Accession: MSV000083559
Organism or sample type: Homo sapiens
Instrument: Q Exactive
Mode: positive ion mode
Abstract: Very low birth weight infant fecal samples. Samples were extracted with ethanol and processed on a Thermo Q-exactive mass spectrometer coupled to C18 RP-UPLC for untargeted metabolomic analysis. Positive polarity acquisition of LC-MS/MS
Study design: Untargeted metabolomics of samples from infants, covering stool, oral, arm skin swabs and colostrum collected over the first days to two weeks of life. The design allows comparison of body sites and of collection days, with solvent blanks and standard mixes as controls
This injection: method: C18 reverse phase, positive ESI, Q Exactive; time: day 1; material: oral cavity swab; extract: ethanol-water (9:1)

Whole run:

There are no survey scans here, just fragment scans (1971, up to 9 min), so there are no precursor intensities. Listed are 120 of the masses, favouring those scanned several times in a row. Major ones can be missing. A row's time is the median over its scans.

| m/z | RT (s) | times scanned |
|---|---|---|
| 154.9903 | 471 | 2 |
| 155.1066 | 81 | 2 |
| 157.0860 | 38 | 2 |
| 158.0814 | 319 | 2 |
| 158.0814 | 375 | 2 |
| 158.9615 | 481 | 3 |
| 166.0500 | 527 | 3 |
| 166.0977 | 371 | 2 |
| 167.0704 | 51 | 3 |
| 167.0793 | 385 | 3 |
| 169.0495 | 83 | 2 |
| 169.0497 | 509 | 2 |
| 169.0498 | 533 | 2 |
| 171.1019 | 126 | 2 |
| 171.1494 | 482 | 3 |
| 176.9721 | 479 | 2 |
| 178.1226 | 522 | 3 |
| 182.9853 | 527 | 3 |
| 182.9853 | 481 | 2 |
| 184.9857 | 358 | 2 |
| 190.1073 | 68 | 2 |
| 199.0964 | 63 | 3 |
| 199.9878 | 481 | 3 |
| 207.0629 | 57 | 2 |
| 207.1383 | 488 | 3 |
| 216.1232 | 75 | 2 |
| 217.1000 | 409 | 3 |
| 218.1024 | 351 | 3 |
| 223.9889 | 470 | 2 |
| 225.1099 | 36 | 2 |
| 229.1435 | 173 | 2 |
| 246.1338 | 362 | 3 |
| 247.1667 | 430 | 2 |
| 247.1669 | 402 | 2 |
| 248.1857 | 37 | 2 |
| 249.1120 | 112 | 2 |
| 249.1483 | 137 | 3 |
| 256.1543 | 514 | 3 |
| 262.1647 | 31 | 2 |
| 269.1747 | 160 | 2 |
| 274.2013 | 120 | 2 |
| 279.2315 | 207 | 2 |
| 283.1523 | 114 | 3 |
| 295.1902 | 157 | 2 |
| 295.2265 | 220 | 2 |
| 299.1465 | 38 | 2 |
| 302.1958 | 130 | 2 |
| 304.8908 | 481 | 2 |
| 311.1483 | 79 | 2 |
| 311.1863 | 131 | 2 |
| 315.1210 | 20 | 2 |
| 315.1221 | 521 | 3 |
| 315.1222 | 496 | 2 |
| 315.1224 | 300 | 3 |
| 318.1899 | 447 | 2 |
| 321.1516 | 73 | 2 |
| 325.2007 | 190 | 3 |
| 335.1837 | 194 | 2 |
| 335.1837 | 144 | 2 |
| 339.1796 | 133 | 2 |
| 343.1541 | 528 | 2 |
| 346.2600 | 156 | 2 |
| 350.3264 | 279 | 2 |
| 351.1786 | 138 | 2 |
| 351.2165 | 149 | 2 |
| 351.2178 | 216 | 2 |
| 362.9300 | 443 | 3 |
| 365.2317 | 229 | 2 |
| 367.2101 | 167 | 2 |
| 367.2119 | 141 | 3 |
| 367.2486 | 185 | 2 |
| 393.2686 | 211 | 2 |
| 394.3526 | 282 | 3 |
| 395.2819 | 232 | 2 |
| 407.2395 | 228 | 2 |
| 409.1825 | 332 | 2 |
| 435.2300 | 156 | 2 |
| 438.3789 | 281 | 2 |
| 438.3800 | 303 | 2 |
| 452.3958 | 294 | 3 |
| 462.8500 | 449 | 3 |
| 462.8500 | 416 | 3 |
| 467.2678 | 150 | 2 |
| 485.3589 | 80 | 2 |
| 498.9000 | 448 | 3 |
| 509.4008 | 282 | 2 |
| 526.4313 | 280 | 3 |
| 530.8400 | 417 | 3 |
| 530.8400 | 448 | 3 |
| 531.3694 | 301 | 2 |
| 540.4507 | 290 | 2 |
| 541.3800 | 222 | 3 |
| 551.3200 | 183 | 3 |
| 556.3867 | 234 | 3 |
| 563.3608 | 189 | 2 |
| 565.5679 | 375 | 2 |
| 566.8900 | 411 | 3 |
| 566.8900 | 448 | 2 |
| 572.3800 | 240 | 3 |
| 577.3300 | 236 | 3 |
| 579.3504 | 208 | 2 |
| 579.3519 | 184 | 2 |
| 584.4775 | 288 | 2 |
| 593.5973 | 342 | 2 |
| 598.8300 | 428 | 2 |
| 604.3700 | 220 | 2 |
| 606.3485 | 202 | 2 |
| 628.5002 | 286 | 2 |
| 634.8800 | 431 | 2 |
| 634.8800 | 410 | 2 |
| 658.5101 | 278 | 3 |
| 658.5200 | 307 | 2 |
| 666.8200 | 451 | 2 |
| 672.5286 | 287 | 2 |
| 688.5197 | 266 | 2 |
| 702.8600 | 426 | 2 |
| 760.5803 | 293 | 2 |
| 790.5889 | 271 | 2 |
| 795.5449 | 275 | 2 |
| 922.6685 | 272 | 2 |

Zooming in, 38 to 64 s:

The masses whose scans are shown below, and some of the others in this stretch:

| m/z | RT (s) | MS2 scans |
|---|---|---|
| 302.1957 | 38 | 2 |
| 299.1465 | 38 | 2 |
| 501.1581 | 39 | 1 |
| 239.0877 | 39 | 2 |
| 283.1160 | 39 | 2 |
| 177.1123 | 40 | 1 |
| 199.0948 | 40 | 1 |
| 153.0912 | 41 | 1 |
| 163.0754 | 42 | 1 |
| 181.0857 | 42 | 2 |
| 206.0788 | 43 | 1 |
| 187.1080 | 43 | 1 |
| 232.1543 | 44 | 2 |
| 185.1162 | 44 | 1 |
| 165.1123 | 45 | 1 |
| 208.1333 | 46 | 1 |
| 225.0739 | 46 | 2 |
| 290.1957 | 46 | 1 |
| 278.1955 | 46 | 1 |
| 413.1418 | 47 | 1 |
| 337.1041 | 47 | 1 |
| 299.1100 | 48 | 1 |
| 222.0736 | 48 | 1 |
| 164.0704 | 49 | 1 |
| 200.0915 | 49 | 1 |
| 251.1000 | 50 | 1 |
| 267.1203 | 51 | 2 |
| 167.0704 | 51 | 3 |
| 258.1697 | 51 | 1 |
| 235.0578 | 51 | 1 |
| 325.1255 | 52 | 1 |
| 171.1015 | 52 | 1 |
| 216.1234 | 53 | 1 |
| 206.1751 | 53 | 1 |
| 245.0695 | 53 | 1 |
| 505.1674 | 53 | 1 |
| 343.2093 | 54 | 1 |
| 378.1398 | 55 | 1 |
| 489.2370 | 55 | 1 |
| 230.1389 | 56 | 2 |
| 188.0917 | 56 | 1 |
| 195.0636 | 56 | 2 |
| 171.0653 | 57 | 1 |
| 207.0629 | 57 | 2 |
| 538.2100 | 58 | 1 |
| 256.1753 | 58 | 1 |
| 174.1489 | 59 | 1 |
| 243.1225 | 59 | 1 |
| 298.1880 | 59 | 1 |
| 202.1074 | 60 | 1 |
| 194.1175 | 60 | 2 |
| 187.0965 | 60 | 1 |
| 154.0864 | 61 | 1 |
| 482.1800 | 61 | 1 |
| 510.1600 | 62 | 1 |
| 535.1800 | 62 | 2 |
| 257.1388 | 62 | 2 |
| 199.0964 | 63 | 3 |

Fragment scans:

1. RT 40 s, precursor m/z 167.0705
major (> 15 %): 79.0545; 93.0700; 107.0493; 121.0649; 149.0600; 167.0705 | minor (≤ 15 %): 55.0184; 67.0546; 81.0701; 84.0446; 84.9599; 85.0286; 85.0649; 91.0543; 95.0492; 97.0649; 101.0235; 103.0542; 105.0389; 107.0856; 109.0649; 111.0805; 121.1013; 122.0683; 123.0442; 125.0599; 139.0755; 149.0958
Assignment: Composition C9H11O3+; not identified further.
Annotated peaks:
m/z 55.0184 C3H3O+ loss of C6H8O2
m/z 67.0546 C5H7+ loss of C4H4O3
m/z 79.0545 C6H7+ loss of C3H4O3
m/z 81.0701 C6H9+ loss of C3H2O3
m/z 85.0286 C4H5O2+ loss of C5H6O
m/z 85.0649 C5H9O+ loss of C4H2O2
m/z 91.0543 C7H7+ loss of C2H4O3
m/z 93.0700 C7H9+ loss of C2H2O3
m/z 95.0492 C6H7O+ loss of C3H4O2
m/z 97.0649 C6H9O+ loss of C3H2O2
m/z 101.0235 C4H5O3+ loss of C5H6
m/z 103.0542 C8H7+ loss of CH2O2 + H2O
m/z 107.0493 C7H7O+ loss of C2H4O2
m/z 109.0649 C7H9O+ loss of C2H2O2
m/z 111.0805 C7H11O+ loss of C2O2
m/z 121.0649 C8H9O+ loss of CH2O2
m/z 123.0442 C7H7O2+ loss of C2H4O
m/z 125.0599 C7H9O2+ loss of C2H2O
m/z 139.0755 C8H11O2+ loss of CO
m/z 149.0600 C9H9O2+ loss of H2O
m/z 167.0705 C9H11O3+ precursor

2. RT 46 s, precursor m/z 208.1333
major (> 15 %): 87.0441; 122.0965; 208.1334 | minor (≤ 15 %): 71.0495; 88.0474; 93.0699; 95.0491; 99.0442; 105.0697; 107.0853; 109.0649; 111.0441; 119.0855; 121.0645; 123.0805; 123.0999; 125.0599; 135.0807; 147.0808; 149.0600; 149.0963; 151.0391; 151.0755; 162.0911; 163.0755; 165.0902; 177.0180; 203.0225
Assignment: Composition C12H18NO2+; not identified further.
Annotated peaks:
m/z 87.0441 C4H7O2+ loss of C8H11N
m/z 122.0965 C8H12N+ loss of C4H6O2
m/z 208.1334 C12H18NO2+ precursor

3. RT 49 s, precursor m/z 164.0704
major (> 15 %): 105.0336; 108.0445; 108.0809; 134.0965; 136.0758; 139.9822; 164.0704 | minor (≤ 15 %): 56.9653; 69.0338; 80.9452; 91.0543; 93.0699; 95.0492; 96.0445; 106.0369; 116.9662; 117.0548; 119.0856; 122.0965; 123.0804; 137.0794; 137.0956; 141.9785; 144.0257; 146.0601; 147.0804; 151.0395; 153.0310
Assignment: Composition C9H10NO2+; not identified further.
Possible structures for C9H11NO3 [M+H-H2O]+ (probability):
4-(2-methylidene-5-oxopyrrol-1-yl)butanoic acid, C=C1C=CC(=O)N1CCCC(=O)O: 0.18
4-(2-Formyl-1H-pyrrol-1-yl)butanoic acid, O=Cc1cccn1CCCC(=O)O: 0.04
something else: 0.78
Annotated peaks:
m/z 69.0338 C4H5O+ loss of C5H5NO
m/z 96.0445 C5H6NO+ loss of C4H4O
m/z 105.0336 C7H5O+ loss of C2H5NO
m/z 108.0445 C6H6NO+ loss of C3H4O
m/z 108.0809 C7H10N+ loss of C2O2
m/z 136.0758 C8H10NO+ loss of CO
m/z 164.0704 C9H10NO2+ precursor

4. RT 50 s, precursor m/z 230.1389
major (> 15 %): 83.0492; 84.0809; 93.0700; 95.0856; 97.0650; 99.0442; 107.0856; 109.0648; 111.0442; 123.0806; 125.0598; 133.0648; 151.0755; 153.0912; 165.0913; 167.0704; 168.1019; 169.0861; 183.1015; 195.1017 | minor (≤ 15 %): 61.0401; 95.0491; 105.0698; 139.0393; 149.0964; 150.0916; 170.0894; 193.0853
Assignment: Ion C11H20NO4+, likely [M+NH4]+ of C11H16O4; structure open.
Annotated peaks:
m/z 83.0492 C5H7O+ loss of C6H13NO3
m/z 93.0700 C7H9+ loss of C4H11NO4
m/z 95.0491 C6H7O+ loss of C5H13NO3
m/z 95.0856 C7H11+ loss of C4H9NO4
m/z 97.0650 C6H9O+ loss of C5H11NO3
m/z 99.0442 C5H7O2+ loss of C6H13NO2
m/z 105.0698 C8H9+
m/z 107.0856 C8H11+ loss of C3H9NO4
m/z 109.0648 C7H9O+ loss of C4H11NO3
m/z 111.0442 C6H7O2+ loss of C5H13NO2
m/z 125.0598 C7H9O2+ loss of C4H11NO2
m/z 133.0648 C9H9O+
m/z 149.0964 C10H13O+
m/z 150.0916 C9H12NO+
m/z 151.0755 C9H11O2+
m/z 153.0912 C9H13O2+ loss of C2H7NO2
m/z 165.0913 C10H13O2+
m/z 167.0704 C9H11O3+
m/z 168.1019 C9H14NO2+ loss of C2H6O2
m/z 169.0861 C9H13O3+ loss of C2H7NO
m/z 183.1015 C10H15O3+ loss of CH5NO
m/z 195.1017 C11H15O3+ loss of H2O + NH3

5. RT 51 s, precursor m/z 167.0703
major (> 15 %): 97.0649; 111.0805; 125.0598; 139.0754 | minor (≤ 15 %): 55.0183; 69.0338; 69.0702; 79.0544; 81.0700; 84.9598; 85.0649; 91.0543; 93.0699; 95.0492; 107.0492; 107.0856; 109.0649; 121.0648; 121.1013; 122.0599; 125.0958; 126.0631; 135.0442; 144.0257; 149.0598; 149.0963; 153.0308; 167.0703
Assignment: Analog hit: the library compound | CC1(C)C2CCC1(C(=O)O)C(=O)C2 | [M+H-H2O]+ | delta +1.9793 | +O -CH2. That gives C9H11O3+. The scaffold is a hypothesis.
Annotated peaks:
m/z 55.0183 C3H3O+ loss of C6H8O2
m/z 69.0338 C4H5O+ loss of C5H6O2
m/z 69.0702 C5H9+ loss of C4H2O3
m/z 79.0544 C6H7+ loss of C3H4O3
m/z 81.0700 C6H9+ loss of C3H2O3
m/z 85.0649 C5H9O+ loss of C4H2O2
m/z 91.0543 C7H7+ loss of C2H4O3
m/z 93.0699 C7H9+ loss of C2H2O3
m/z 95.0492 C6H7O+ loss of C3H4O2
m/z 97.0649 C6H9O+ loss of C3H2O2
m/z 107.0492 C7H7O+ loss of C2H4O2
m/z 109.0649 C7H9O+ loss of C2H2O2
m/z 111.0805 C7H11O+ loss of C2O2
m/z 121.0648 C8H9O+ loss of CH2O2
m/z 125.0598 C7H9O2+ loss of C2H2O
m/z 139.0754 C8H11O2+ loss of CO
m/z 149.0598 C9H9O2+ loss of H2O
m/z 167.0703 C9H11O3+ precursor

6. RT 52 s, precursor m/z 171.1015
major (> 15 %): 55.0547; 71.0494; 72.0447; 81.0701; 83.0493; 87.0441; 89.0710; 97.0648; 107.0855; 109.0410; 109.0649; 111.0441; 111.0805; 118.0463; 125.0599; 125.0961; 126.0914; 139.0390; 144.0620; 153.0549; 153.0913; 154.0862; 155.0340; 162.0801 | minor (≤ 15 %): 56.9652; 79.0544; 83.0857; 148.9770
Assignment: Ion C9H15O3+, likely [M+H]+ of C9H14O3; structure open.

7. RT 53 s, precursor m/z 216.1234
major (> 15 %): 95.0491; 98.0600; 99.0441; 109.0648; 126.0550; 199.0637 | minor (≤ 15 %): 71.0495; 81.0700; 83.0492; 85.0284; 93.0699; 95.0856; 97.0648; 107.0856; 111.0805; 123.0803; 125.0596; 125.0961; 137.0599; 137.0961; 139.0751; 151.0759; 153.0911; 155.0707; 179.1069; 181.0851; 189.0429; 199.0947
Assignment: Composition C10H18NO4+; not identified further.
Annotated peaks:
m/z 71.0495 C4H7O+ loss of C6H11NO3
m/z 81.0700 C6H9+ loss of C4H9NO4
m/z 83.0492 C5H7O+ loss of C5H11NO3
m/z 85.0284 C4H5O2+ loss of C6H13NO2
m/z 93.0699 C7H9+ loss of C3H9NO4
m/z 95.0491 C6H7O+ loss of C4H11NO3
m/z 95.0856 C7H11+ loss of C3H7NO4
m/z 97.0648 C6H9O+ loss of C4H9NO3
m/z 99.0441 C5H7O2+ loss of C5H11NO2
m/z 107.0856 C8H11+ loss of C2H7NO4
m/z 109.0648 C7H9O+ loss of C3H9NO3
m/z 111.0805 C7H11O+ loss of C3H7NO3
m/z 125.0596 C7H9O2+ loss of C3H9NO2
m/z 137.0599 C8H9O2+
m/z 137.0961 C9H13O+ loss of CH5NO3
m/z 139.0751 C8H11O2+ loss of C2H7NO2
m/z 151.0759 C9H11O2+
m/z 153.0911 C9H13O2+ loss of CH5NO2
m/z 155.0707 C8H11O3+ loss of C2H7NO
m/z 181.0851 C10H13O3+ loss of H2O + NH3

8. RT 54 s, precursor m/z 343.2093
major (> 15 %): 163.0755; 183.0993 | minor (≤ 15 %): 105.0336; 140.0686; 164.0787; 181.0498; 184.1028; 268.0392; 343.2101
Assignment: Composition C16H32NaO6+; not identified further.
Annotated peaks:
m/z 105.0336 C7H5O+
m/z 163.0755 C10H11O2+
m/z 183.0993 C8H16NaO3+ loss of C8H16O3
m/z 343.2101 C16H32NaO6+ precursor

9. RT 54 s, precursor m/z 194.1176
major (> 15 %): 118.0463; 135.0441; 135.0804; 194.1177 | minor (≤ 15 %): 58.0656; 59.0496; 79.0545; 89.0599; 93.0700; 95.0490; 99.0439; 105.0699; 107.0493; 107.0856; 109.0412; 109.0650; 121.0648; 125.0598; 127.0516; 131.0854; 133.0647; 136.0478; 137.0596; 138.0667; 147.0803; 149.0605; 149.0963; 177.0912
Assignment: Composition C11H16NO2+; not identified further.
Annotated peaks:
m/z 59.0496 C3H7O+ loss of C8H9NO
m/z 79.0545 C6H7+ loss of C5H9NO2
m/z 93.0700 C7H9+ loss of C4H7NO2
m/z 95.0490 C6H7O+ loss of C5H9NO
m/z 99.0439 C5H7O2+ loss of C6H9N
m/z 105.0699 C8H9+ loss of C3H7NO2
m/z 107.0493 C7H7O+ loss of C4H9NO
m/z 107.0856 C8H11+ loss of C3H5NO2
m/z 109.0650 C7H9O+ loss of C4H7NO
m/z 121.0648 C8H9O+ loss of C3H7NO
m/z 125.0598 C7H9O2+ loss of C4H7N
m/z 131.0854 C10H11+ loss of CH5NO2
m/z 133.0647 C9H9O+ loss of C2H7NO
m/z 135.0441 C8H7O2+ loss of C3H9N
m/z 137.0596 C8H9O2+ loss of C3H7N
m/z 138.0667 C8H10O2+•
m/z 147.0803 C10H11O+ loss of CH5NO
m/z 149.0605 C9H9O2+ loss of C2H7N
m/z 149.0963 C10H13O+ loss of CH3NO
m/z 177.0912 C11H13O2+ loss of NH3
m/z 194.1177 C11H16NO2+ precursor

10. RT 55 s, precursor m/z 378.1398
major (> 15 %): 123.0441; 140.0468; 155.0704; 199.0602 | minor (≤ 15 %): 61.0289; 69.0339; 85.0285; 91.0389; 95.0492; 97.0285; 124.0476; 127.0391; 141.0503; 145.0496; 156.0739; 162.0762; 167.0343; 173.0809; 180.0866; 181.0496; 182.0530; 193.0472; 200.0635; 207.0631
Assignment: Glucosyringic acid, COc1cc(C(=O)O)cc(OC)c1OC1OC(CO)C(O)C(O)C1O or a close isomer (C15H20O10, [M+NH4]+).
Possible structures for C15H20O10 [M+NH4]+ (probability):
Glucosyringic acid, COc1cc(C(=O)O)cc(OC)c1OC1OC(CO)C(O)C(O)C1O: 0.40
Benzoic acid + 1O, 2MeO, O-Hex, COc1cc(C(=O)OC2OC(CO)C(O)C(O)C2O)cc(OC)c1O: 0.12
something else: 0.48
Annotated peaks:
m/z 85.0285 C4H5O2+
m/z 95.0492 C6H7O+
m/z 97.0285 C5H5O2+
m/z 123.0441 C7H7O2+
m/z 140.0468 C7H8O3+•
m/z 155.0704 C8H11O3+
m/z 180.0866 C6H14NO5+ loss of C9H10O5
m/z 181.0496 C9H9O4+ loss of C6H15NO6
m/z 199.0602 C9H11O5+ loss of C6H13NO5

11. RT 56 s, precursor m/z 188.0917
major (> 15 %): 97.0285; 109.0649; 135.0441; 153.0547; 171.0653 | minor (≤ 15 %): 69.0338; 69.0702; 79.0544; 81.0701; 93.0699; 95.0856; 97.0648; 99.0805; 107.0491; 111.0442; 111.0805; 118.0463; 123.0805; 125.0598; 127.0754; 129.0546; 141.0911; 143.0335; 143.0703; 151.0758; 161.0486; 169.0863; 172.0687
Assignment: Ion C8H14NO4+, likely [M+NH4]+ of C8H10O4; structure open.
Annotated peaks:
m/z 69.0702 C5H9+ loss of C3H5NO4
m/z 79.0544 C6H7+ loss of C2H7NO4
m/z 81.0701 C6H9+ loss of C2H5NO4
m/z 97.0285 C5H5O2+ loss of C3H9NO2
m/z 97.0648 C6H9O+ loss of C2H5NO3
m/z 107.0491 C7H7O+
m/z 109.0649 C7H9O+ loss of CH5NO3
m/z 111.0805 C7H11O+ loss of CH3NO3
m/z 125.0598 C7H9O2+ loss of CH5NO2
m/z 135.0441 C8H7O2+ loss of 2 H2O + NH3
m/z 143.0335 C6H7O4+ loss of C2H7N
m/z 153.0547 C8H9O3+ loss of H2O + NH3
m/z 171.0653 C8H11O4+ loss of NH3

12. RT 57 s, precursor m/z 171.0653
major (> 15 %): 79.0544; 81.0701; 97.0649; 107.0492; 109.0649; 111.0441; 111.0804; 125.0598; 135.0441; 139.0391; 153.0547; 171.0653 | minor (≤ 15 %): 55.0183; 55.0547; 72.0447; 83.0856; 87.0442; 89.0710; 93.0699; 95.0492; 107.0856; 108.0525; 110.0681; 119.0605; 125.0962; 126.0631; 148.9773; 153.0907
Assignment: Elutes with scan 11, and the two masses fit one molecule, C8H10O4, as [M+NH4]+ there and [M+H]+ here. That would make the ion C8H11O4+.
Annotated peaks:
m/z 55.0183 C3H3O+ loss of C5H8O3
m/z 55.0547 C4H7+ loss of C4H4O4
m/z 79.0544 C6H7+ loss of C2H4O4
m/z 81.0701 C6H9+ loss of C2H2O4
m/z 83.0856 C6H11+ loss of C2O4
m/z 87.0442 C4H7O2+ loss of C4H4O2
m/z 93.0699 C7H9+ loss of CH2O4
m/z 95.0492 C6H7O+ loss of C2H4O3
m/z 97.0649 C6H9O+ loss of C2H2O3
m/z 107.0492 C7H7O+ loss of CH2O2 + H2O
m/z 109.0649 C7H9O+ loss of CH2O3
m/z 111.0441 C6H7O2+ loss of C2H4O2
m/z 125.0598 C7H9O2+ loss of CH2O2
m/z 135.0441 C8H7O2+ loss of 2 H2O
m/z 139.0391 C7H7O3+ loss of CH4O
m/z 153.0547 C8H9O3+ loss of H2O
m/z 171.0653 C8H11O4+ precursor

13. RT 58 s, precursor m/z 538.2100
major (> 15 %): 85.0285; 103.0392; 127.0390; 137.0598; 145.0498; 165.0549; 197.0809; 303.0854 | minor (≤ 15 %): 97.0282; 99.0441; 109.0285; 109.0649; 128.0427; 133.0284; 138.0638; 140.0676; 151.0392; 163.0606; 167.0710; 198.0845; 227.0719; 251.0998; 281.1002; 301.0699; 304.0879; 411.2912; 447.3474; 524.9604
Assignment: Ion C22H36NO14+, likely [M+NH4]+ of C22H32O14; structure open.
Annotated peaks:
m/z 85.0285 C4H5O2+
m/z 103.0392 C4H7O3+
m/z 109.0649 C7H9O+
m/z 127.0390 C6H7O3+
m/z 137.0598 C8H9O2+
m/z 145.0498 C6H9O4+
m/z 151.0392 C8H7O3+
m/z 163.0606 C6H11O5+
m/z 165.0549 C9H9O3+
m/z 197.0809 C10H13O4+

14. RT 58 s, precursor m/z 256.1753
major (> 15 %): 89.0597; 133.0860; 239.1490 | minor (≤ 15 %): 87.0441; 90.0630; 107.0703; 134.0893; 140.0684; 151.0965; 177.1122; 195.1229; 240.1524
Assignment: [M+NH4]+ of C10H22O6: pentaethylene glycol, OCCOCCOCCOCCOCCO. Class: Organooxygen compounds.
Possible structures for C10H22O6 [M+NH4]+ (probability):
pentaethylene glycol, OCCOCCOCCOCCOCCO: 0.91
something else: 0.09
Annotated peaks:
m/z 89.0597 C4H9O2+ (*CCOCCO)
m/z 133.0860 C6H13O3+ (*CCOCCOCCO)
m/z 151.0965 C6H15O4+ (*OCCOCCOCCO)
m/z 177.1122 C8H17O4+ (*CCOCCOCCOCCO)
m/z 239.1490 C10H23O6+ loss of NH3

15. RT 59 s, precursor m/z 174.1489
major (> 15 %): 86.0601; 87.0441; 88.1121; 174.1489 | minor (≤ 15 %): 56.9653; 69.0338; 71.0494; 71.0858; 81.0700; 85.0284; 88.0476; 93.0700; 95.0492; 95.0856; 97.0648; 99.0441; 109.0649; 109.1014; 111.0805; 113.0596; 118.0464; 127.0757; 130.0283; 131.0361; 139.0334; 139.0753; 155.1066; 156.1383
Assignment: Ion C9H20NO2+, likely [M+H]+ of C9H19NO2; structure open.
Possible structures for C9H19NO2 [M+H]+ (probability):
4-(pentylamino)butanoic acid, CCCCCNCCCC(=O)O: 0.37
4-(3-methylbutylamino)butanoic acid, CC(C)CCNCCCC(=O)O: 0.05
4-(2-methylbutylamino)butanoic acid, CCC(C)CNCCCC(=O)O: 0.04
something else: 0.54
Annotated peaks:
m/z 71.0494 C4H7O+ loss of C5H13NO
m/z 71.0858 C5H11+ loss of C4H9NO2
m/z 81.0700 C6H9+
m/z 85.0284 C4H5O2+
m/z 86.0601 C4H8NO+ loss of C5H12O
m/z 87.0441 C4H7O2+ loss of C5H13N
m/z 88.1121 C5H14N+ loss of C4H6O2
m/z 93.0700 C7H9+
m/z 95.0856 C7H11+
m/z 97.0648 C6H9O+
m/z 111.0805 C7H11O+
m/z 156.1383 C9H18NO+ loss of H2O
m/z 174.1489 C9H20NO2+ precursor

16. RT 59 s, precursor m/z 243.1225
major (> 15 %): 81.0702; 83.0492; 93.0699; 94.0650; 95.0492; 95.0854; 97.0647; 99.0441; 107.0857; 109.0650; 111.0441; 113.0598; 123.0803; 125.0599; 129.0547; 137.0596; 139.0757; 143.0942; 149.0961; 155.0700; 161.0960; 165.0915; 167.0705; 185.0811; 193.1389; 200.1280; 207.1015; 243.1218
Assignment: Tentative composition C12H19O5+.
Annotated peaks:
m/z 81.0702 C6H9+ loss of C6H10O5
m/z 83.0492 C5H7O+ loss of C7H12O4
m/z 93.0699 C7H9+ loss of C5H10O5
m/z 95.0492 C6H7O+ loss of C6H12O4
m/z 95.0854 C7H11+ loss of C5H8O5
m/z 97.0647 C6H9O+ loss of C6H10O4
m/z 99.0441 C5H7O2+ loss of C7H12O3
m/z 107.0857 C8H11+ loss of C4H8O5
m/z 109.0650 C7H9O+ loss of C5H10O4
m/z 111.0441 C6H7O2+ loss of C6H12O3
m/z 113.0598 C6H9O2+ loss of C6H10O3
m/z 125.0599 C7H9O2+ loss of C5H10O3
m/z 129.0547 C6H9O3+ loss of C6H10O2
m/z 137.0596 C8H9O2+ loss of C4H10O3
m/z 139.0757 C8H11O2+ loss of C4H8O3
m/z 149.0961 C10H13O+ loss of C2H6O4
m/z 155.0700 C8H11O3+ loss of C4H8O2
m/z 161.0960 C11H13O+
m/z 165.0915 C10H13O2+ loss of C2H6O3
m/z 167.0705 C9H11O3+ loss of C3H8O2
m/z 185.0811 C9H13O4+ loss of C3H6O
m/z 207.1015 C12H15O3+ loss of 2 H2O
m/z 243.1218 C12H19O5+ precursor

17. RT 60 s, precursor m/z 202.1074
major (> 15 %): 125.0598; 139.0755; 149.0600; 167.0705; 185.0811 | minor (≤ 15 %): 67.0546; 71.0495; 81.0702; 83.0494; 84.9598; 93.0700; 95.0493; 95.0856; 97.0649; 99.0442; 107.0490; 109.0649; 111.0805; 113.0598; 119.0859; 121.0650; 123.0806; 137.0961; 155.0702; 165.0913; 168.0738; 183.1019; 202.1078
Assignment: Ion C9H16NO4+, likely [M+NH4]+ of C9H12O4; structure open.
Annotated peaks:
m/z 67.0546 C5H7+ loss of C4H9NO4
m/z 71.0495 C4H7O+ loss of C5H9NO3
m/z 81.0702 C6H9+ loss of C3H7NO4
m/z 83.0494 C5H7O+ loss of C4H9NO3
m/z 93.0700 C7H9+ loss of C2H7NO4
m/z 95.0493 C6H7O+ loss of C3H9NO3
m/z 95.0856 C7H11+ loss of C2H5NO4
m/z 97.0649 C6H9O+ loss of C3H7NO3
m/z 99.0442 C5H7O2+ loss of C4H9NO2
m/z 107.0490 C7H7O+
m/z 109.0649 C7H9O+ loss of C2H7NO3
m/z 111.0805 C7H11O+ loss of C2H5NO3
m/z 113.0598 C6H9O2+ loss of C3H7NO2
m/z 121.0650 C8H9O+
m/z 125.0598 C7H9O2+ loss of C2H7NO2
m/z 139.0755 C8H11O2+ loss of CH5NO2
m/z 149.0600 C9H9O2+ loss of 2 H2O + NH3
m/z 155.0702 C8H11O3+ loss of CH5NO
m/z 167.0705 C9H11O3+ loss of H2O + NH3
m/z 185.0811 C9H13O4+ loss of NH3
m/z 202.1078 C9H16NO4+ precursor

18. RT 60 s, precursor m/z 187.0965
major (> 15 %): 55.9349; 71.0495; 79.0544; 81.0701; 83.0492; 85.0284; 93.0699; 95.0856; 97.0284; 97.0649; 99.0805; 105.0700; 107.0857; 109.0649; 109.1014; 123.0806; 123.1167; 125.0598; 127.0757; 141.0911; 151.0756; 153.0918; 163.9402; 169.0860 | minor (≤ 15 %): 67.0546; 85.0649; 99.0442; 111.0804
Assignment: Composition C9H15O4+; not identified further. May be an in-source fragment.
Annotated peaks:
m/z 67.0546 C5H7+ loss of C4H8O4
m/z 71.0495 C4H7O+ loss of C5H8O3
m/z 79.0544 C6H7+ loss of C3H8O4
m/z 81.0701 C6H9+ loss of C3H6O4
m/z 83.0492 C5H7O+ loss of C4H8O3
m/z 85.0284 C4H5O2+ loss of C5H10O2
m/z 85.0649 C5H9O+ loss of C4H6O3
m/z 93.0699 C7H9+ loss of C2H6O4
m/z 95.0856 C7H11+ loss of C2H4O4
m/z 97.0284 C5H5O2+ loss of C4H10O2
m/z 97.0649 C6H9O+ loss of C3H6O3
m/z 99.0442 C5H7O2+ loss of C4H8O2
m/z 99.0805 C6H11O+ loss of C3H4O3
m/z 105.0700 C8H9+
m/z 107.0857 C8H11+ loss of CH4O4
m/z 109.0649 C7H9O+ loss of C2H6O3
m/z 109.1014 C8H13+ loss of CH2O4
m/z 111.0804 C7H11O+ loss of C2H4O3
m/z 125.0598 C7H9O2+ loss of C2H6O2
m/z 127.0757 C7H11O2+ loss of C2H4O2
m/z 141.0911 C8H13O2+ loss of CH2O2
m/z 151.0756 C9H11O2+ loss of 2 H2O
m/z 169.0860 C9H13O3+ loss of H2O

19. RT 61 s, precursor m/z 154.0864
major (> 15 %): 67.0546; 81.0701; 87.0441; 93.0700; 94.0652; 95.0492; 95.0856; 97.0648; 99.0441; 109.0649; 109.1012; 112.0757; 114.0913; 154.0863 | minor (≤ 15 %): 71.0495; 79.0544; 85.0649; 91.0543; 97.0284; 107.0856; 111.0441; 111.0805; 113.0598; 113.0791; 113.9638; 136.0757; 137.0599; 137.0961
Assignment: Composition C8H12NO2+; not identified further.
Annotated peaks:
m/z 67.0546 C5H7+ loss of C3H5NO2
m/z 71.0495 C4H7O+ loss of C4H5NO
m/z 79.0544 C6H7+ loss of C2H5NO2
m/z 81.0701 C6H9+ loss of C2H3NO2
m/z 85.0649 C5H9O+ loss of C3H3NO
m/z 87.0441 C4H7O2+ loss of C4H5N
m/z 91.0543 C7H7+ loss of CH5NO2
m/z 93.0700 C7H9+ loss of CH3NO2
m/z 94.0652 C6H8N+ loss of C2H4O2
m/z 95.0492 C6H7O+ loss of C2H5NO
m/z 95.0856 C7H11+ loss of CHNO2
m/z 97.0284 C5H5O2+ loss of C3H7N
m/z 97.0648 C6H9O+ loss of C2H3NO
m/z 99.0441 C5H7O2+ loss of C3H5N
m/z 109.0649 C7H9O+ loss of CH3NO
m/z 111.0441 C6H7O2+ loss of C2H5N
m/z 111.0805 C7H11O+ loss of HNCO
m/z 112.0757 C6H10NO+ loss of C2H2O
m/z 113.0598 C6H9O2+ loss of C2H3N
m/z 136.0757 C8H10NO+ loss of H2O
m/z 137.0599 C8H9O2+ loss of NH3
m/z 154.0863 C8H12NO2+ precursor

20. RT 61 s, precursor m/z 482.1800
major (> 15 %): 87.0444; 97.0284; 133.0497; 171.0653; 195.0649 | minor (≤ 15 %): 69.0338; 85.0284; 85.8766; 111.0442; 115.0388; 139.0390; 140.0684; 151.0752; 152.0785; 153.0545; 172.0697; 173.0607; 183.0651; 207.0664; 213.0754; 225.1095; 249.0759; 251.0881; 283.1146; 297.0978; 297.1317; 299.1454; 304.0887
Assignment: By mass alone: 115.0388 C5H7O3+, 87.0444 C4H7O2+, 85.0284 C4H5O2+, 69.0338 C4H5O+.

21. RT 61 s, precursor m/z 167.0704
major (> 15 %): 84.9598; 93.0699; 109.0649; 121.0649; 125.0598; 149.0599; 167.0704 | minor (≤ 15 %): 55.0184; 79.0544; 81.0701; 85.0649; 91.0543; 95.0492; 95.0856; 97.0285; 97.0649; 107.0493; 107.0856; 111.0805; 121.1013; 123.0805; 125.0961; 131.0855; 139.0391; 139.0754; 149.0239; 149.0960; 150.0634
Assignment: Composition C9H11O3+; not identified further.
Annotated peaks:
m/z 55.0184 C3H3O+ loss of C6H8O2
m/z 79.0544 C6H7+ loss of C3H4O3
m/z 81.0701 C6H9+ loss of C3H2O3
m/z 85.0649 C5H9O+ loss of C4H2O2
m/z 91.0543 C7H7+ loss of C2H4O3
m/z 93.0699 C7H9+ loss of C2H2O3
m/z 95.0492 C6H7O+ loss of C3H4O2
m/z 95.0856 C7H11+ loss of C2O3
m/z 97.0285 C5H5O2+ loss of C4H6O
m/z 97.0649 C6H9O+ loss of C3H2O2
m/z 107.0493 C7H7O+ loss of C2H4O2
m/z 109.0649 C7H9O+ loss of C2H2O2
m/z 111.0805 C7H11O+ loss of C2O2
m/z 121.0649 C8H9O+ loss of CH2O2
m/z 125.0598 C7H9O2+ loss of C2H2O
m/z 139.0391 C7H7O3+ loss of C2H4
m/z 139.0754 C8H11O2+ loss of CO
m/z 149.0599 C9H9O2+ loss of H2O
m/z 167.0704 C9H11O3+ precursor

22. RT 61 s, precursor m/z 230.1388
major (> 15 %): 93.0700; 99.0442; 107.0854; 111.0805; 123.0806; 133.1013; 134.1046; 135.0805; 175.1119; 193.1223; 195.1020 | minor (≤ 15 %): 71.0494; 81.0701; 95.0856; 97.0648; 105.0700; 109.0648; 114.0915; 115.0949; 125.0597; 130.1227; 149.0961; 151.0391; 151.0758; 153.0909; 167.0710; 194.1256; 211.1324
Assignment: Ion C11H20NO4+, likely [M+NH4]+ of C11H16O4; structure open.
Annotated peaks:
m/z 71.0494 C4H7O+ loss of C7H13NO3
m/z 81.0701 C6H9+ loss of C5H11NO4
m/z 93.0700 C7H9+ loss of C4H11NO4
m/z 95.0856 C7H11+ loss of C4H9NO4
m/z 97.0648 C6H9O+ loss of C5H11NO3
m/z 99.0442 C5H7O2+ loss of C6H13NO2
m/z 105.0700 C8H9+
m/z 107.0854 C8H11+ loss of C3H9NO4
m/z 109.0648 C7H9O+ loss of C4H11NO3
m/z 111.0805 C7H11O+ loss of C4H9NO3
m/z 125.0597 C7H9O2+ loss of C4H11NO2
m/z 133.1013 C10H13+
m/z 149.0961 C10H13O+
m/z 151.0758 C9H11O2+
m/z 153.0909 C9H13O2+ loss of C2H7NO2
m/z 167.0710 C9H11O3+
m/z 195.1020 C11H15O3+ loss of H2O + NH3

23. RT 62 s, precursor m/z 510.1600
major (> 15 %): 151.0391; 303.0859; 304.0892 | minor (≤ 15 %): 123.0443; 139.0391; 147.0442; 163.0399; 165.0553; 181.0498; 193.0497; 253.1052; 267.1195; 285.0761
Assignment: Ion C23H28NO12+, likely [M+NH4]+ of C23H24O12; structure open.
Annotated peaks:
m/z 123.0443 C7H7O2+
m/z 139.0391 C7H7O3+
m/z 151.0391 C8H7O3+
m/z 181.0498 C9H9O4+
m/z 303.0859 C16H15O6+

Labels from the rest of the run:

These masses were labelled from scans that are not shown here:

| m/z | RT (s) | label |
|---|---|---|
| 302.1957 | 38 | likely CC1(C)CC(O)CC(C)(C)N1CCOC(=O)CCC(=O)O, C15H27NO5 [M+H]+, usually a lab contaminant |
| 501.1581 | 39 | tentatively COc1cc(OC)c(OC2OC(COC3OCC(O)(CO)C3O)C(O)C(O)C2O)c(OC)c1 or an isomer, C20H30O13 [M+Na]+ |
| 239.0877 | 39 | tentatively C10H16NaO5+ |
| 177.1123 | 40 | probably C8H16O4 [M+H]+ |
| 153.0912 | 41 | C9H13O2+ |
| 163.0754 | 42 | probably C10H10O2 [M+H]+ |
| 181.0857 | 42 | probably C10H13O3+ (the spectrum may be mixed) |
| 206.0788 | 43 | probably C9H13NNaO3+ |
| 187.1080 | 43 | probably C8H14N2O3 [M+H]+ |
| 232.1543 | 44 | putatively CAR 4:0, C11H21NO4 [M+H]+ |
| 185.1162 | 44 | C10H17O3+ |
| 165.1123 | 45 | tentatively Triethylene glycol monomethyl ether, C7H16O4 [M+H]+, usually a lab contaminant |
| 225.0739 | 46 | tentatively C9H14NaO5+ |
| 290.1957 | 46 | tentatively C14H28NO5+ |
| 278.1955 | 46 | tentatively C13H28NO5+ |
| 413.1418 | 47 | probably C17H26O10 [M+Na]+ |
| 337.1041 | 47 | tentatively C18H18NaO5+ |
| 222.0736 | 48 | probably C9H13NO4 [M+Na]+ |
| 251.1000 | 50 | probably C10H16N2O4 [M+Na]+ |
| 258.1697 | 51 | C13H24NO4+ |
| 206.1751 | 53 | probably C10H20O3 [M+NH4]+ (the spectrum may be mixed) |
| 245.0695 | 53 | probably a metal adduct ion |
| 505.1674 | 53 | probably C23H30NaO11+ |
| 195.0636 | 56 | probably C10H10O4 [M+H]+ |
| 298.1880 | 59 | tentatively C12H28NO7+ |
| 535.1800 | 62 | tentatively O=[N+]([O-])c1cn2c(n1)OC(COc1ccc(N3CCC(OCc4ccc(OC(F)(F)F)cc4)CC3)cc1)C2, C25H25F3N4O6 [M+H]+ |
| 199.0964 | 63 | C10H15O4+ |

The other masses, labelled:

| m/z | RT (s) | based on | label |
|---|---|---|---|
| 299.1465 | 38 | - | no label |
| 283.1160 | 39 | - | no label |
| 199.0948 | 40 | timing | probably [M+Na]+ of the molecule that gives 177.1123 (C8H16O4) |
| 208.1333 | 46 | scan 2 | C12H18NO2+ |
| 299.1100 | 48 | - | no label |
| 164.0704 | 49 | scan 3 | C9H10NO2+ |
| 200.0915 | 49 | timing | probably [M+H]+ of the molecule that gives 222.0736 (C9H13NO4) |
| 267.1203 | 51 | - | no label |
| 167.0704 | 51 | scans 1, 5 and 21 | C9H11O3+ |
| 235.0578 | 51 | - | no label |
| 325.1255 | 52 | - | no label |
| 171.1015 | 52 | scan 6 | probably C9H14O3 [M+H]+ |
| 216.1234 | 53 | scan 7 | C10H18NO4+ |
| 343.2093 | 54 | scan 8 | C16H32NaO6+ |
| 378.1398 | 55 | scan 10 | Glucosyringic acid or an isomer, C15H20O10 [M+NH4]+ |
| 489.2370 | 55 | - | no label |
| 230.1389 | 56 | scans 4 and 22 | probably C11H16O4 [M+NH4]+ |
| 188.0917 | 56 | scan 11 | probably C8H10O4 [M+NH4]+ |
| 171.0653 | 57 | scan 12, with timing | probably [M+H]+ of the molecule that gives 188.0917 (C8H10O4) |
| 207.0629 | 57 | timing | probably [M+Na]+ of the molecule that gives 202.1074 (C9H12O4) |
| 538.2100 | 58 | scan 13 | probably C22H32O14 [M+NH4]+ |
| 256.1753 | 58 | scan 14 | pentaethylene glycol, C10H22O6 [M+NH4]+, usually a lab contaminant |
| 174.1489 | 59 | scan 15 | probably C9H19NO2 [M+H]+ |
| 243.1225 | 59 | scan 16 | tentatively C12H19O5+ |
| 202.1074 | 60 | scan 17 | probably C9H12O4 [M+NH4]+ |
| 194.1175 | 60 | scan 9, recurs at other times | C11H16NO2+ (perhaps background, or a peak's tail) |
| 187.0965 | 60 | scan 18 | C9H15O4+ |
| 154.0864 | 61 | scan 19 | C8H12NO2+ |
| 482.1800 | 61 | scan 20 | no label |
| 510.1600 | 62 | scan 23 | probably C23H24O12 [M+NH4]+ |
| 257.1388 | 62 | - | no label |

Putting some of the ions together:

- At 40 s, 2 masses probably come from one molecule, C8H16O4: 177.1123 [M+H]+ and 199.0948 [M+Na]+.
- At 48 s, 2 masses probably come from one molecule, C9H13NO4: 222.0736 [M+Na]+ and 200.0915 [M+H]+.
- At 56 s, 2 masses probably come from one molecule, C8H10O4: 188.0917 [M+NH4]+ and 171.0653 [M+H]+.
- At 60 s, 2 masses probably come from one molecule, C9H12O4: 202.1074 [M+NH4]+ and 207.0629 [M+Na]+.